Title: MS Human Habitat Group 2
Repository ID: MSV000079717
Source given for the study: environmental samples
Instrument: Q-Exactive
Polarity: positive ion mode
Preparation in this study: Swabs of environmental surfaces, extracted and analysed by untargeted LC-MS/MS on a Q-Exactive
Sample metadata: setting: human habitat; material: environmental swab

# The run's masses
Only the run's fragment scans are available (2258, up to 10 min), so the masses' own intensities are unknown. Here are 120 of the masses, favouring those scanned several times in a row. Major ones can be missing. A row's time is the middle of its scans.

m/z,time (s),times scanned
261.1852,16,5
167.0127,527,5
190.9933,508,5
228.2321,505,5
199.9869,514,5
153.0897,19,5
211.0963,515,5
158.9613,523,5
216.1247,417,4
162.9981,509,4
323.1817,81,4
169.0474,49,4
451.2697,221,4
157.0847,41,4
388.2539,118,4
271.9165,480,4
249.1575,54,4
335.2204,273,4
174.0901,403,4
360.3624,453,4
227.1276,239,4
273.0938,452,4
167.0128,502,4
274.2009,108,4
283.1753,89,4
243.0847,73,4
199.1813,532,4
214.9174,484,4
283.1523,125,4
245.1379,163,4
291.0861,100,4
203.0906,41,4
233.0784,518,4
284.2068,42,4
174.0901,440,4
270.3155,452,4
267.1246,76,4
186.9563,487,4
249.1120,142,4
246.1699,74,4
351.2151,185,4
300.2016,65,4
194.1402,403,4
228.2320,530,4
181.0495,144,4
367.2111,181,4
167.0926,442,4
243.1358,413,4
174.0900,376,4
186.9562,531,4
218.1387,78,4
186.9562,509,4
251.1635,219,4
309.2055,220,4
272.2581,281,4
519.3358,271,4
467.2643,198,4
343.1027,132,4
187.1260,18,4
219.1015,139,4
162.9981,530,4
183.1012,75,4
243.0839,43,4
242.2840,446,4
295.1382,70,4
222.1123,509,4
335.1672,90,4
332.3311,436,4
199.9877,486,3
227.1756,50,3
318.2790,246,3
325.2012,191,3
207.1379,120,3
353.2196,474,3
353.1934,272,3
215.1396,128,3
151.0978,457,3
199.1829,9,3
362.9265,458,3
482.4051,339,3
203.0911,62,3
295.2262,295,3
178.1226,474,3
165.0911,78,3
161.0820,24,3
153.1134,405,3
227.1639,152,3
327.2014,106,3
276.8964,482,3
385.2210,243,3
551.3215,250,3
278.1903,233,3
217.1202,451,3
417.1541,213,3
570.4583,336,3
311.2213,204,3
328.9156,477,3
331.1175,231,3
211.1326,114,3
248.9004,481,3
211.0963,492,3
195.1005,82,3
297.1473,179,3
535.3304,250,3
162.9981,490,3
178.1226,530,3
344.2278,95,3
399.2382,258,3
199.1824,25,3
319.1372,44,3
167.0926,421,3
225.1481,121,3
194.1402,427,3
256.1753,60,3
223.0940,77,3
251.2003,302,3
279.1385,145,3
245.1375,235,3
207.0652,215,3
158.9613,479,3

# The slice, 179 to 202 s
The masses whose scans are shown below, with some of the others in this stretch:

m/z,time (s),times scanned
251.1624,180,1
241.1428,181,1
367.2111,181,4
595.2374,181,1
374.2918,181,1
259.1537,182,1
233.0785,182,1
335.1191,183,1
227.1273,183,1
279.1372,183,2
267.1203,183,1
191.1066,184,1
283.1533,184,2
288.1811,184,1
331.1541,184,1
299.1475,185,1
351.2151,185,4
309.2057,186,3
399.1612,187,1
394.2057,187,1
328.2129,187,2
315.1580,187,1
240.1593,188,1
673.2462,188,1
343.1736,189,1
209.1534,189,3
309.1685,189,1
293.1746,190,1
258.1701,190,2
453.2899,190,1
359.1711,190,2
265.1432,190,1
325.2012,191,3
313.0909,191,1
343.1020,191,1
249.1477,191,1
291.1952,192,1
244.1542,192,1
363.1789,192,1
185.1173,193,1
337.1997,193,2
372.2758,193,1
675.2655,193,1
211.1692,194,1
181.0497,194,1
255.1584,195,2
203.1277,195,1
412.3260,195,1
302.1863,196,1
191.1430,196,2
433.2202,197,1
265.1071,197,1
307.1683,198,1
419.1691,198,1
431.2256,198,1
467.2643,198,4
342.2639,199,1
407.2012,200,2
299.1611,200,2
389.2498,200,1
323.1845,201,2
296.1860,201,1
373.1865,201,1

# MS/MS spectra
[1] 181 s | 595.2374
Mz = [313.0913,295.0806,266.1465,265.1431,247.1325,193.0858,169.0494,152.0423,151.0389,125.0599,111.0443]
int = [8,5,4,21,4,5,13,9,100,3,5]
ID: Tentative composition C29H39O13+. (p = 0.81).
Peaks:
- 111.0443 C6H7O2+
- 151.0389 C8H7O3+
- 169.0494 C8H9O4+
- 193.0858 C11H13O3+
- 265.1431 C15H21O4+
- 295.0806 C14H15O7+
- 313.0913 C14H17O8+

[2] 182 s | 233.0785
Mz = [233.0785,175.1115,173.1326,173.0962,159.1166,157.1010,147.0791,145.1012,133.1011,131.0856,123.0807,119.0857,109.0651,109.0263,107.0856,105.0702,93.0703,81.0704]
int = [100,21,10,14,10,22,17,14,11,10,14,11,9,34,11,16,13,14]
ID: [M+Na]+ of C11H14O4; best candidate, uncertain: 2-(2-Hydroxyethoxy)ethyl benzoate, O=C(OCCOCCO)c1ccccc1. (p = 0.51). Class: Benzene and substituted derivatives. Another ion of the same compound would help confirm this.
Peaks:
- 81.0704 C6H9+
- 93.0703 C7H9+
- 105.0702 C8H9+
- 107.0856 C8H11+
- 109.0263 C4H6NaO2+
- 109.0651 C7H9O+
- 119.0857 C9H11+
- 131.0856 C10H11+
- 147.0791 C8H12NaO+
- 233.0785 C11H14NaO4+ (precursor)

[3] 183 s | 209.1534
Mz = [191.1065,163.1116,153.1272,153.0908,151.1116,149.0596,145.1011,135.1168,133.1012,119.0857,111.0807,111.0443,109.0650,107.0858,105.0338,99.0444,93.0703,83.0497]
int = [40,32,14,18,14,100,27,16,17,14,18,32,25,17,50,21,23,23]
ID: C13H21O2+; most likely C13H20O2 as [M+H]+. No structure assigned. (p = 0.81).
Ranked candidates for C13H20O2 [M+H]+:
- CC(=O)C=CC12OC1(C)CCCC2(C)C, p=0.07
- CC1=CC(=O)CC(C)(C)C1C=CC(C)O, p=0.06
- none of these, p=0.87
Peaks:
- 83.0497 C5H7O+
- 93.0703 C7H9+
- 99.0444 C5H7O2+
- 105.0338 C7H5O+
- 107.0858 C8H11+
- 109.0650 C7H9O+
- 111.0443 C6H7O2+
- 111.0807 C7H11O+
- 119.0857 C9H11+
- 133.1012 C10H13+
- 135.1168 C10H15+
- 145.1011 C11H13+
- 151.1116 C10H15O+
- 153.0908 C9H13O2+
- 153.1272 C10H17O+
- 163.1116 C11H15O+

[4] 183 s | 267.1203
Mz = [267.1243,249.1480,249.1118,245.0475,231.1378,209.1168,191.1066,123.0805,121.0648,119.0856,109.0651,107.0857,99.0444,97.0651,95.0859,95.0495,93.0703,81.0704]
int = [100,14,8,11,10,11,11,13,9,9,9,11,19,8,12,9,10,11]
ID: Low-mass fragments fit 109.0651 C7H9O+, 107.0857 C8H11+, 99.0444 C5H7O2+, 97.0651 C6H9O+, 95.0859 C7H11+, 95.0495 C6H7O+, 93.0703 C7H9+, 81.0704 C6H9+.

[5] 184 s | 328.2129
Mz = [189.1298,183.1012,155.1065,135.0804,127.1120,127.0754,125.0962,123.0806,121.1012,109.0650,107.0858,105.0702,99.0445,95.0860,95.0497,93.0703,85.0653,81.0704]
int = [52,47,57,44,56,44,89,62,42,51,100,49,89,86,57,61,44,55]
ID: Low-mass fragments fit 121.1012 C9H13+, 107.0858 C8H11+, 105.0702 C8H9+, 99.0445 C5H7O2+, 95.0860 C7H11+, 95.0497 C6H7O+, 93.0703 C7H9+, 85.0653 C5H9O+, 81.0704 C6H9+. Ranked ion formulas (unconfirmed): C17H30NO5+ 0.48. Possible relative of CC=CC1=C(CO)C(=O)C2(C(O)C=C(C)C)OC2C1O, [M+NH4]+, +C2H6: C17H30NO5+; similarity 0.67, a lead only.

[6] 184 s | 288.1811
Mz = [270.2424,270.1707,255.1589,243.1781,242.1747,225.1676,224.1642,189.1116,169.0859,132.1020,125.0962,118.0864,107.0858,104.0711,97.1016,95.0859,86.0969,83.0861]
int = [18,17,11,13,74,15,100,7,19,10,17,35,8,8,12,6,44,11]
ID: C14H26NO5+; most likely C14H25NO5 as [M+H]+. No structure assigned. (p = 0.99). Class: Carboxylic acids and derivatives.
Peaks:
- 83.0861 C6H11+
- 86.0969 C5H12N+
- 95.0859 C7H11+
- 97.1016 C7H13+
- 104.0711 C4H10NO2+
- 107.0858 C8H11+
- 118.0864 C5H12NO2+
- 132.1020 C6H14NO2+
- 169.0859 C9H13O3+
- 189.1116 C9H17O4+
- 224.1642 C13H22NO2+
- 242.1747 C13H24NO3+
- 270.1707 C14H24NO4+

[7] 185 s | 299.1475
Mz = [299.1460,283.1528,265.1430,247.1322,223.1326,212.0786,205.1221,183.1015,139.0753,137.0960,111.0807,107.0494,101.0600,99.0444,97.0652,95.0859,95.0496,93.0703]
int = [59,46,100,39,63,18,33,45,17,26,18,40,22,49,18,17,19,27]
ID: Losses from the precursor: C6H10O5 to 137.0960. Low-mass fragments fit 101.0600 C5H9O2+, 99.0444 C5H7O2+, 97.0652 C6H9O+, 95.0859 C7H11+, 95.0496 C6H7O+, 93.0703 C7H9+. Ranked ion formulas (unconfirmed): C15H23O6+ 0.48.

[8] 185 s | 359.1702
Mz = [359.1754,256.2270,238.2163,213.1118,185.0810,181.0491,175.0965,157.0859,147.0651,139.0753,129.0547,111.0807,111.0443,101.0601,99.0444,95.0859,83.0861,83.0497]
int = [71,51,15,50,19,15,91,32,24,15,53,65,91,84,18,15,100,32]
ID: Losses from the precursor: C6H10O4 to 213.1118. Ranked ion formulas (unconfirmed): C17H27O8+ 0.73. Top candidate: [M+H]+ of C17H26O8. Assuming C17H27O8+: assigned product ions: 213.1118 C11H17O4+, 185.0810 C9H13O4+, 181.0491 C9H9O4+, 175.0965 C8H15O4+, 157.0859 C8H13O3+, 147.0651 C6H11O4+, 139.0753 C8H11O2+, 129.0547 C6H9O3+, 111.0807 C7H11O+, 111.0443 C6H7O2+, 101.0601 C5H9O2+, 99.0444 C5H7O2+, 95.0859 C7H11+, 83.0861 C6H11+, 83.0497 C5H7O+.

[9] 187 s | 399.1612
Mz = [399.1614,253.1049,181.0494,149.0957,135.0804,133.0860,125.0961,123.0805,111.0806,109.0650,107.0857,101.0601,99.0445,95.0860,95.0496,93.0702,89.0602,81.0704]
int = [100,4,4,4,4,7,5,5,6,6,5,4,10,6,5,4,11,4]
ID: C17H28NaO9+; most likely C17H28O9 as [M+Na]+. No structure assigned. Another ion of the same compound would help confirm this. (p = 0.86).
Peaks:
- 81.0704 C6H9+
- 89.0602 C4H9O2+
- 93.0702 C7H9+
- 95.0496 C6H7O+
- 95.0860 C7H11+
- 99.0445 C5H7O2+
- 101.0601 C5H9O2+
- 107.0857 C8H11+
- 109.0650 C7H9O+
- 111.0806 C7H11O+
- 133.0860 C6H13O3+
- 149.0957 C10H13O+
- 181.0494 C9H9O4+
- 253.1049 C11H18NaO5+
- 399.1614 C17H28NaO9+ (precursor)

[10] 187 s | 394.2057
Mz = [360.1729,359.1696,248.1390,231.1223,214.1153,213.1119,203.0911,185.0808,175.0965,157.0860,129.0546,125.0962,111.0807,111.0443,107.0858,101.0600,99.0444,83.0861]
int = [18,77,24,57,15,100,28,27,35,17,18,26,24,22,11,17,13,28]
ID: Appears at about the same time as scan 9, and together they fit one molecule, C17H28O9, as [M+Na]+ there and [M+NH4]+ here. The ion is then C17H32NO9+.
Peaks:
- 83.0861 C6H11+
- 99.0444 C5H7O2+
- 101.0600 C5H9O2+
- 107.0858 C8H11+
- 111.0443 C6H7O2+
- 111.0807 C7H11O+
- 129.0546 C6H9O3+
- 157.0860 C8H13O3+
- 175.0965 C8H15O4+
- 185.0808 C9H13O4+
- 203.0911 C9H15O5+
- 213.1119 C11H17O4+
- 231.1223 C11H19O5+
- 359.1696 C17H27O8+

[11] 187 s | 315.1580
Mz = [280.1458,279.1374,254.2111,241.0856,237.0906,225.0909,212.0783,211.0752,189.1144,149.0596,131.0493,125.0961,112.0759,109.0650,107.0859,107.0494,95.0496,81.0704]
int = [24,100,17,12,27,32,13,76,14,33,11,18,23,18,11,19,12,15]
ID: C19H23O4+; most likely C19H22O4 as [M+H]+. No structure assigned. (p = 0.82).
Ranked candidates for C19H22O4 [M+H]+:
- Oc1ccc2cc1Oc1ccc(cc1)CCC(O)CC(O)CC2, p=0.15
- Oc1ccc2cc1Oc1ccc(cc1)CCCCC(O)C(O)C2 (in silico), p=0.05
- none of these, p=0.80
Peaks:
- 81.0704 C6H9+
- 95.0496 C6H7O+
- 107.0494 C7H7O+
- 107.0859 C8H11+
- 109.0650 C7H9O+
- 131.0493 C9H7O+
- 149.0596 C9H9O2+
- 211.0752 C14H11O2+
- 225.0909 C15H13O2+
- 237.0906 C16H13O2+
- 241.0856 C15H13O3+
- 279.1374 C19H19O2+
- 280.1458 C19H20O2+•

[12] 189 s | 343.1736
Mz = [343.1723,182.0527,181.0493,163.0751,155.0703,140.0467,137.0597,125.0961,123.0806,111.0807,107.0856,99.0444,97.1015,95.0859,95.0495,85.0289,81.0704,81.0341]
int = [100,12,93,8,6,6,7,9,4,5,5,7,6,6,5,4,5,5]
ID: Low-mass fragments fit 111.0807 C7H11O+, 107.0856 C8H11+, 99.0444 C5H7O2+, 97.1015 C7H13+, 95.0859 C7H11+, 95.0495 C6H7O+, 81.0704 C6H9+, 81.0341 C5H5O+. Ranked ion formulas (unconfirmed): C17H27O7+ 0.31.

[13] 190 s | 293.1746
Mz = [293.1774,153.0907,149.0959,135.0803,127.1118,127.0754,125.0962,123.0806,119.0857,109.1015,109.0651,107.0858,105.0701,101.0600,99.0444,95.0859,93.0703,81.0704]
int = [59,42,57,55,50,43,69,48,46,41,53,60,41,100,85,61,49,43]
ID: Ranked ion formulas (unconfirmed): C17H25O4+ 0.82. Top candidate: [M+H]+ of C17H24O4. Assuming C17H25O4+: fragments: 153.0907 C9H13O2+, 149.0959 C10H13O+, 127.1118 C8H15O+, 127.0754 C7H11O2+, 119.0857 C9H11+, 109.1015 C8H13+, 109.0651 C7H9O+, 107.0858 C8H11+, 105.0701 C8H9+, 101.0600 C5H9O2+, 99.0444 C5H7O2+, 95.0859 C7H11+, 93.0703 C7H9+, 81.0704 C6H9+.

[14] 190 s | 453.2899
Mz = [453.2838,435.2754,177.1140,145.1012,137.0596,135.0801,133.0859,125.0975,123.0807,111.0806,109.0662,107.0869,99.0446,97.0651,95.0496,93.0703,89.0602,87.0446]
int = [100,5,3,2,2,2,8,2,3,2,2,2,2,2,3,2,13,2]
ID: Low-mass fragments fit 145.1012 C11H13+, 99.0446 C5H7O2+, 97.0651 C6H9O+, 95.0496 C6H7O+, 93.0703 C7H9+, 89.0602 C4H9O2+, 87.0446 C4H7O2+.

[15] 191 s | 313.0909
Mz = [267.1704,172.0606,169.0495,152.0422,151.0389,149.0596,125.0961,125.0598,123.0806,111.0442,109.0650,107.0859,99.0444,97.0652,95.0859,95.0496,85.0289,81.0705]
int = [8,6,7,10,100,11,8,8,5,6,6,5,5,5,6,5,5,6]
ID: Ion formula C14H17O8+; adduct and structure open. (p = 0.98).
Peaks:
- 81.0705 C6H9+
- 85.0289 C4H5O2+
- 95.0496 C6H7O+
- 95.0859 C7H11+
- 97.0652 C6H9O+
- 99.0444 C5H7O2+
- 107.0859 C8H11+
- 109.0650 C7H9O+
- 111.0442 C6H7O2+
- 125.0598 C7H9O2+
- 149.0596 C9H9O2+
- 151.0389 C8H7O3+
- 169.0495 C8H9O4+

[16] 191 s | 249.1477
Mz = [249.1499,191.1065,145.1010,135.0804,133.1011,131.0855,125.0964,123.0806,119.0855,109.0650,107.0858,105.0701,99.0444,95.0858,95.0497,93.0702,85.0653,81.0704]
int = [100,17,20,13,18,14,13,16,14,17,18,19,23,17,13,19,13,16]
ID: Tentative composition C15H21O3+. A better scan would help confirm this. (p = 0.84).
Peaks:
- 81.0704 C6H9+
- 85.0653 C5H9O+
- 93.0702 C7H9+
- 95.0497 C6H7O+
- 95.0858 C7H11+
- 99.0444 C5H7O2+
- 105.0701 C8H9+
- 107.0858 C8H11+
- 109.0650 C7H9O+
- 119.0855 C9H11+
- 131.0855 C10H11+
- 133.1011 C10H13+
- 145.1010 C11H13+
- 191.1065 C12H15O2+
- 249.1499 C15H21O3+ (precursor)

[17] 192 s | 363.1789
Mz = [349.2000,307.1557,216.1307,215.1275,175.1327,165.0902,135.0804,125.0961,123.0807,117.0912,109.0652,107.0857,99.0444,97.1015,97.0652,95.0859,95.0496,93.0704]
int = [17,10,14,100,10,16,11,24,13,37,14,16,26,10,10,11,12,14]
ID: Tentative composition C20H27O6+. The call may need more than this one scan. (p = 0.57).
Peaks:
- 93.0704 C7H9+
- 95.0496 C6H7O+
- 95.0859 C7H11+
- 97.0652 C6H9O+
- 97.1015 C7H13+
- 99.0444 C5H7O2+
- 107.0857 C8H11+
- 109.0652 C7H9O+
- 117.0912 C6H13O2+
- 165.0902 C10H13O2+
- 175.1327 C9H19O3+
- 215.1275 C11H19O4+
- 307.1557 C17H23O5+

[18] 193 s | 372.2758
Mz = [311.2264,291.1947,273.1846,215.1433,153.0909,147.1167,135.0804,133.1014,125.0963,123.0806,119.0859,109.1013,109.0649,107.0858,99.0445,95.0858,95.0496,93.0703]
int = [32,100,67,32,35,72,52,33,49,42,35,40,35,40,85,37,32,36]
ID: Low-mass fragments fit 147.1167 C11H15+, 133.1014 C10H13+, 119.0859 C9H11+, 109.1013 C8H13+, 107.0858 C8H11+, 99.0445 C5H7O2+, 95.0858 C7H11+, 95.0496 C6H7O+, 93.0703 C7H9+. Ranked ion formulas (unconfirmed): C20H38NO5+ 0.41.

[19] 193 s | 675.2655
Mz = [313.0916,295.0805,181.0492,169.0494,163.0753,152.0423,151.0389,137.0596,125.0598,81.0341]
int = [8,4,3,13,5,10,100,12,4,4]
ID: [M+H]+ of C34H42O14; a weak lead is COc1cc(CC(CO)C(CO)Cc2ccc(OC3OC(COC(=O)c4ccc(O)c(OC)c4)C(O)C(O)C3O)c(OC)c2)ccc1O or something close to it. (p = 0.52).
Ranked candidates for C34H42O14 [M+H]+:
- COc1cc(CC(CO)C(CO)Cc2ccc(OC3OC(COC(=O)c4ccc(O)c(OC)c4)C(O)C(O)C3O)c(OC)c2)ccc1O, p=0.41
- none of these, p=0.59
Peaks:
- 125.0598 C7H9O2+
- 137.0596 C8H9O2+
- 151.0389 C8H7O3+
- 163.0753 C10H11O2+
- 169.0494 C8H9O4+
- 313.0916 C14H17O8+

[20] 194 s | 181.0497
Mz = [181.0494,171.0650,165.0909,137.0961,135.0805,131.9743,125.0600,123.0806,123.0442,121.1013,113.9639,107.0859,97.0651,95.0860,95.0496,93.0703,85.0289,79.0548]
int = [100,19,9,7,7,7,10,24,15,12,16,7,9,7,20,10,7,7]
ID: Ion formula C9H9O4+; adduct and structure open. Possibly formed in the source.

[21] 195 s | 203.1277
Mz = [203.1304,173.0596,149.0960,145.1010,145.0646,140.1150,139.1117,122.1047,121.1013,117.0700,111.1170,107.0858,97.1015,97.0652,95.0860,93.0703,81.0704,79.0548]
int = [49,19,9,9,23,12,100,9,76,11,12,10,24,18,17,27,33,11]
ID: C10H19O4+; most likely C10H18O4 as [M+H]+. No structure assigned. (p = 0.98).
Ranked candidates for C10H18O4 [M+H]+:
- Sebacic acid, O=C(O)CCCCCCCCC(=O)O, p=0.39
- none of these, p=0.61
Peaks:
- 79.0548 C6H7+
- 81.0704 C6H9+
- 93.0703 C7H9+
- 95.0860 C7H11+
- 97.0652 C6H9O+
- 97.1015 C7H13+
- 107.0858 C8H11+
- 111.1170 C8H15+
- 117.0700 C9H9+
- 121.1013 C9H13+
- 139.1117 C9H15O+
- 149.0960 C10H13O+
- 203.1304 C10H19O4+ (precursor)

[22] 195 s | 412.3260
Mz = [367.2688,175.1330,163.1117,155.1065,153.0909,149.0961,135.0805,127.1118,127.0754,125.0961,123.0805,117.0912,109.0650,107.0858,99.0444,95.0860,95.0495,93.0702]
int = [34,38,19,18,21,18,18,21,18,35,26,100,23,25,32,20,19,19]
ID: Tentative composition C20H46NO7+. (p = 0.56).
Ranked candidates for C20H42O7 [M+NH4]+:
- CCOCC(C)OCC(C)OCC(C)OCC(C)OCC(C)OCC(C)O, p=0.20
- CCOC(C)COC(C)COC(C)COC(C)COC(C)COC(C)CO, p=0.09
- none of these, p=0.71
Peaks:
- 93.0702 C7H9+
- 95.0495 C6H7O+
- 95.0860 C7H11+
- 99.0444 C5H7O2+
- 107.0858 C8H11+
- 109.0650 C7H9O+
- 117.0912 C6H13O2+
- 127.0754 C7H11O2+
- 127.1118 C8H15O+
- 149.0961 C10H13O+
- 153.0909 C9H13O2+
- 155.1065 C9H15O2+
- 163.1117 C11H15O+
- 175.1330 C9H19O3+
- 367.2688 C18H39O7+

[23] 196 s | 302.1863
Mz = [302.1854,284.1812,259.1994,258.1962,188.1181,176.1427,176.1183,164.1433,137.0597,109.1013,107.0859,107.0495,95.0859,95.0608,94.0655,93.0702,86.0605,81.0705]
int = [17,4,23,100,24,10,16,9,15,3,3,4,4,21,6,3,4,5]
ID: Losses from the precursor: CO2 to 258.1962. Ranked ion formulas (unconfirmed): C17H24N3O2+ 0.51. Top candidate: [M+H]+ of C17H23N3O2. Assuming C17H24N3O2+: fragment formulas: 258.1962 C16H24N3+, 188.1181 C11H14N3+, 176.1427 C12H18N+, 176.1183 C10H14N3+, 164.1433 C11H18N+, 137.0597 C8H9O2+, 107.0495 C7H7O+, 95.0859 C7H11+, 95.0608 C5H7N2+, 94.0655 C6H8N+, 81.0705 C6H9+.

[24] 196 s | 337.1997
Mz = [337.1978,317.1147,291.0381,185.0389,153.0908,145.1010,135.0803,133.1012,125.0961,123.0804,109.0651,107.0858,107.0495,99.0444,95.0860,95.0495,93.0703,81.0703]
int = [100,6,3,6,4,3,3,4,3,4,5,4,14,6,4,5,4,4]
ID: Low-mass fragments fit 145.1010 C11H13+, 133.1012 C10H13+, 109.0651 C7H9O+, 107.0858 C8H11+, 107.0495 C7H7O+, 99.0444 C5H7O2+, 95.0860 C7H11+, 95.0495 C6H7O+, 93.0703 C7H9+, 81.0703 C6H9+.

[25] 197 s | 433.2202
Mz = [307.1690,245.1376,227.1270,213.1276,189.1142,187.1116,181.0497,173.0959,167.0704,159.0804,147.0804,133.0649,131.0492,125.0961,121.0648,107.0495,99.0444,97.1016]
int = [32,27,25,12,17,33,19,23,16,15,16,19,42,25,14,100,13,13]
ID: C24H33O7+; most likely C24H32O7 as [M+H]+. No structure assigned. (p = 0.79).
Peaks:
- 97.1016 C7H13+
- 99.0444 C5H7O2+
- 107.0495 C7H7O+
- 121.0648 C8H9O+
- 131.0492 C9H7O+
- 133.0649 C9H9O+
- 147.0804 C10H11O+
- 159.0804 C11H11O+
- 167.0704 C9H11O3+
- 173.0959 C12H13O+
- 181.0497 C9H9O4+
- 187.1116 C13H15O+
- 213.1276 C15H17O+
- 227.1270 C12H19O4+
- 245.1376 C12H21O5+
- 307.1690 C21H23O2+

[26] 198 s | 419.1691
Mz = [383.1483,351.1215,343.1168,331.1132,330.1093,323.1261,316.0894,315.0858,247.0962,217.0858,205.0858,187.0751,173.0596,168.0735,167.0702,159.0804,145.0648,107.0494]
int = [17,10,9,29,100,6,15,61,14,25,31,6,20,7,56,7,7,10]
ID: [M+H]+ of C22H26O8; probably syringaresinol, COc1cc(C2OCC3C(c4cc(OC)c(O)c(OC)c4)OCC23)cc(OC)c1O or a near isomer. (p = 0.79).
Ranked candidates for C22H26O8 [M+H]+:
- syringaresinol, COc1cc(C2OCC3C(c4cc(OC)c(O)c(OC)c4)OCC23)cc(OC)c1O, p=0.33
- none of these, p=0.67
Peaks:
- 107.0494 C7H7O+
- 145.0648 C10H9O+
- 159.0804 C11H11O+
- 167.0702 C9H11O3+
- 173.0596 C11H9O2+
- 187.0751 C12H11O2+
- 205.0858 C12H13O3+
- 217.0858 C13H13O3+
- 247.0962 C14H15O4+
- 315.0858 C17H15O6+
- 330.1093 C18H18O6+•
- 343.1168 C19H19O6+
- 351.1215 C21H19O5+
- 383.1483 C22H23O6+

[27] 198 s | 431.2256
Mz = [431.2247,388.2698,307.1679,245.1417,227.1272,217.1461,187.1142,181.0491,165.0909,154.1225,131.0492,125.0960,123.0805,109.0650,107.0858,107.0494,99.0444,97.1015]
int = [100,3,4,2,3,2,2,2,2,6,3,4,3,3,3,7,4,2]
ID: Low-mass fragments fit 107.0858 C8H11+, 107.0494 C7H7O+, 99.0444 C5H7O2+, 97.1015 C7H13+.

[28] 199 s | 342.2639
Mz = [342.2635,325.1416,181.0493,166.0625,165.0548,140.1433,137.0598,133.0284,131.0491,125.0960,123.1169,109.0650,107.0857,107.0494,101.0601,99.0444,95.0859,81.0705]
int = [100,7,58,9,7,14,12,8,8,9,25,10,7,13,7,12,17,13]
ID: Tentative composition C19H36NO4+. (p = 0.58).
Peaks:
- 81.0705 C6H9+
- 95.0859 C7H11+
- 99.0444 C5H7O2+
- 101.0601 C5H9O2+
- 107.0494 C7H7O+
- 107.0857 C8H11+
- 109.0650 C7H9O+
- 123.1169 C9H15+
- 131.0491 C9H7O+
- 133.0284 C8H5O2+
- 137.0598 C8H9O2+
- 140.1433 C9H18N+
- 165.0548 C9H9O3+
- 166.0625 C9H10O3+•
- 342.2635 C19H36NO4+ (precursor)

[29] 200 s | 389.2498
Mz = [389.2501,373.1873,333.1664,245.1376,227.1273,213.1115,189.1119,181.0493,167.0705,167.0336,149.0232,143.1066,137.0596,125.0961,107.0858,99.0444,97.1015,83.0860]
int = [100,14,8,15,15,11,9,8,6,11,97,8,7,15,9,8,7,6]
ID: Low-mass fragments fit 107.0858 C8H11+, 99.0444 C5H7O2+, 97.1015 C7H13+, 83.0860 C6H11+.

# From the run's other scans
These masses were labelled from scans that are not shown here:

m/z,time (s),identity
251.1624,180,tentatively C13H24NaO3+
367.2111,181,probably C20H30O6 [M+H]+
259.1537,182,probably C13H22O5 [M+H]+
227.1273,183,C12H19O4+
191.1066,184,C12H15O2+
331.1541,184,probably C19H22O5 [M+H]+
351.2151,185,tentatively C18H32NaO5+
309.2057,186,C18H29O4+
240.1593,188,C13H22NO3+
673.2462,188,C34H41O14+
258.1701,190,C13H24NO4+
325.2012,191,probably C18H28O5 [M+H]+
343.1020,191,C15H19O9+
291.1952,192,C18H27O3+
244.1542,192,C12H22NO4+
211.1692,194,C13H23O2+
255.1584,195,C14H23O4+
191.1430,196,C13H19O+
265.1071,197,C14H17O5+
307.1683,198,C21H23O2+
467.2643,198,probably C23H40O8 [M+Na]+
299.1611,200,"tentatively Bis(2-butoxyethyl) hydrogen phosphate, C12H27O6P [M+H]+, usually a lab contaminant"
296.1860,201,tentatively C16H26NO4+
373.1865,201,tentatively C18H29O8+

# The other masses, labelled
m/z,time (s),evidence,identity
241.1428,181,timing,probably [M+H-H2O]+ of the molecule that gives 259.1537 (C13H22O5)
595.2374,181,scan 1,tentatively C29H39O13+
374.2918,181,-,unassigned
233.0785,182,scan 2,"tentatively 2-(2-Hydroxyethoxy)ethyl benzoate, C11H14O4 [M+Na]+, usually a lab contaminant"
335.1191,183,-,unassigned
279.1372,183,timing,probably [M+H-2H2O]+ of the molecule that gives 315.1580 (C19H22O4)
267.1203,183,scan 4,unassigned
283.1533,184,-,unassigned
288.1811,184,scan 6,probably C14H25NO5 [M+H]+
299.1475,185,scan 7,unassigned
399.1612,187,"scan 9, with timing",probably [M+Na]+ of the molecule that gives 394.2057 (C17H28O9)
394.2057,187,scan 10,probably C17H28O9 [M+NH4]+
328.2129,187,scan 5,unassigned
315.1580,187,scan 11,probably C19H22O4 [M+H]+
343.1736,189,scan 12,unassigned
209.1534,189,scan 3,probably C13H20O2 [M+H]+
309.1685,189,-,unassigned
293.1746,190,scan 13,unassigned
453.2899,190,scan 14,unassigned
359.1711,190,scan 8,unassigned
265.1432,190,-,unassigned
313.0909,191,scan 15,C14H17O8+
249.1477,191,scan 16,tentatively C15H21O3+
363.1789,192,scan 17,tentatively C20H27O6+
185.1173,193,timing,probably [M+H-H2O]+ of the molecule that gives 203.1277 (C10H18O4)
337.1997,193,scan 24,unassigned
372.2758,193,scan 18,unassigned
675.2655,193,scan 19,"tentatively COc1cc(CC(CO)C(CO)Cc2ccc(OC3OC(COC(=O)c4ccc(O)c(OC)c4)C(O)C(O)C3O)c(OC)c2)ccc1O or an isomer, C34H42O14 [M+H]+"
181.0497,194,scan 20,probably C9H9O4+
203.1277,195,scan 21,probably C10H18O4 [M+H]+
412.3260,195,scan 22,tentatively C20H46NO7+
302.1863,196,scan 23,unassigned
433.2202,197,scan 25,probably C24H32O7 [M+H]+
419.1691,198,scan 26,"likely syringaresinol or an isomer, C22H26O8 [M+H]+"
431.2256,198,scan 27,unassigned
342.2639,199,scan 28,tentatively C19H36NO4+
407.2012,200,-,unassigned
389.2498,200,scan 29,unassigned
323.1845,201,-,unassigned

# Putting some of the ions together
- At 182 s, 2 masses probably come from one molecule, C13H22O5: 259.1537 [M+H]+ and 241.1428 [M+H-H2O]+.
- At 187 s, 2 masses probably come from one molecule, C17H28O9: 394.2057 [M+NH4]+ and 399.1612 [M+Na]+.
- At 187 s, 2 masses probably come from one molecule, C19H22O4: 315.1580 [M+H]+ and 279.1372 [M+H-2H2O]+.
- At 195 s, 2 masses probably come from one molecule, C10H18O4: 203.1277 [M+H]+ and 185.1173 [M+H-H2O]+.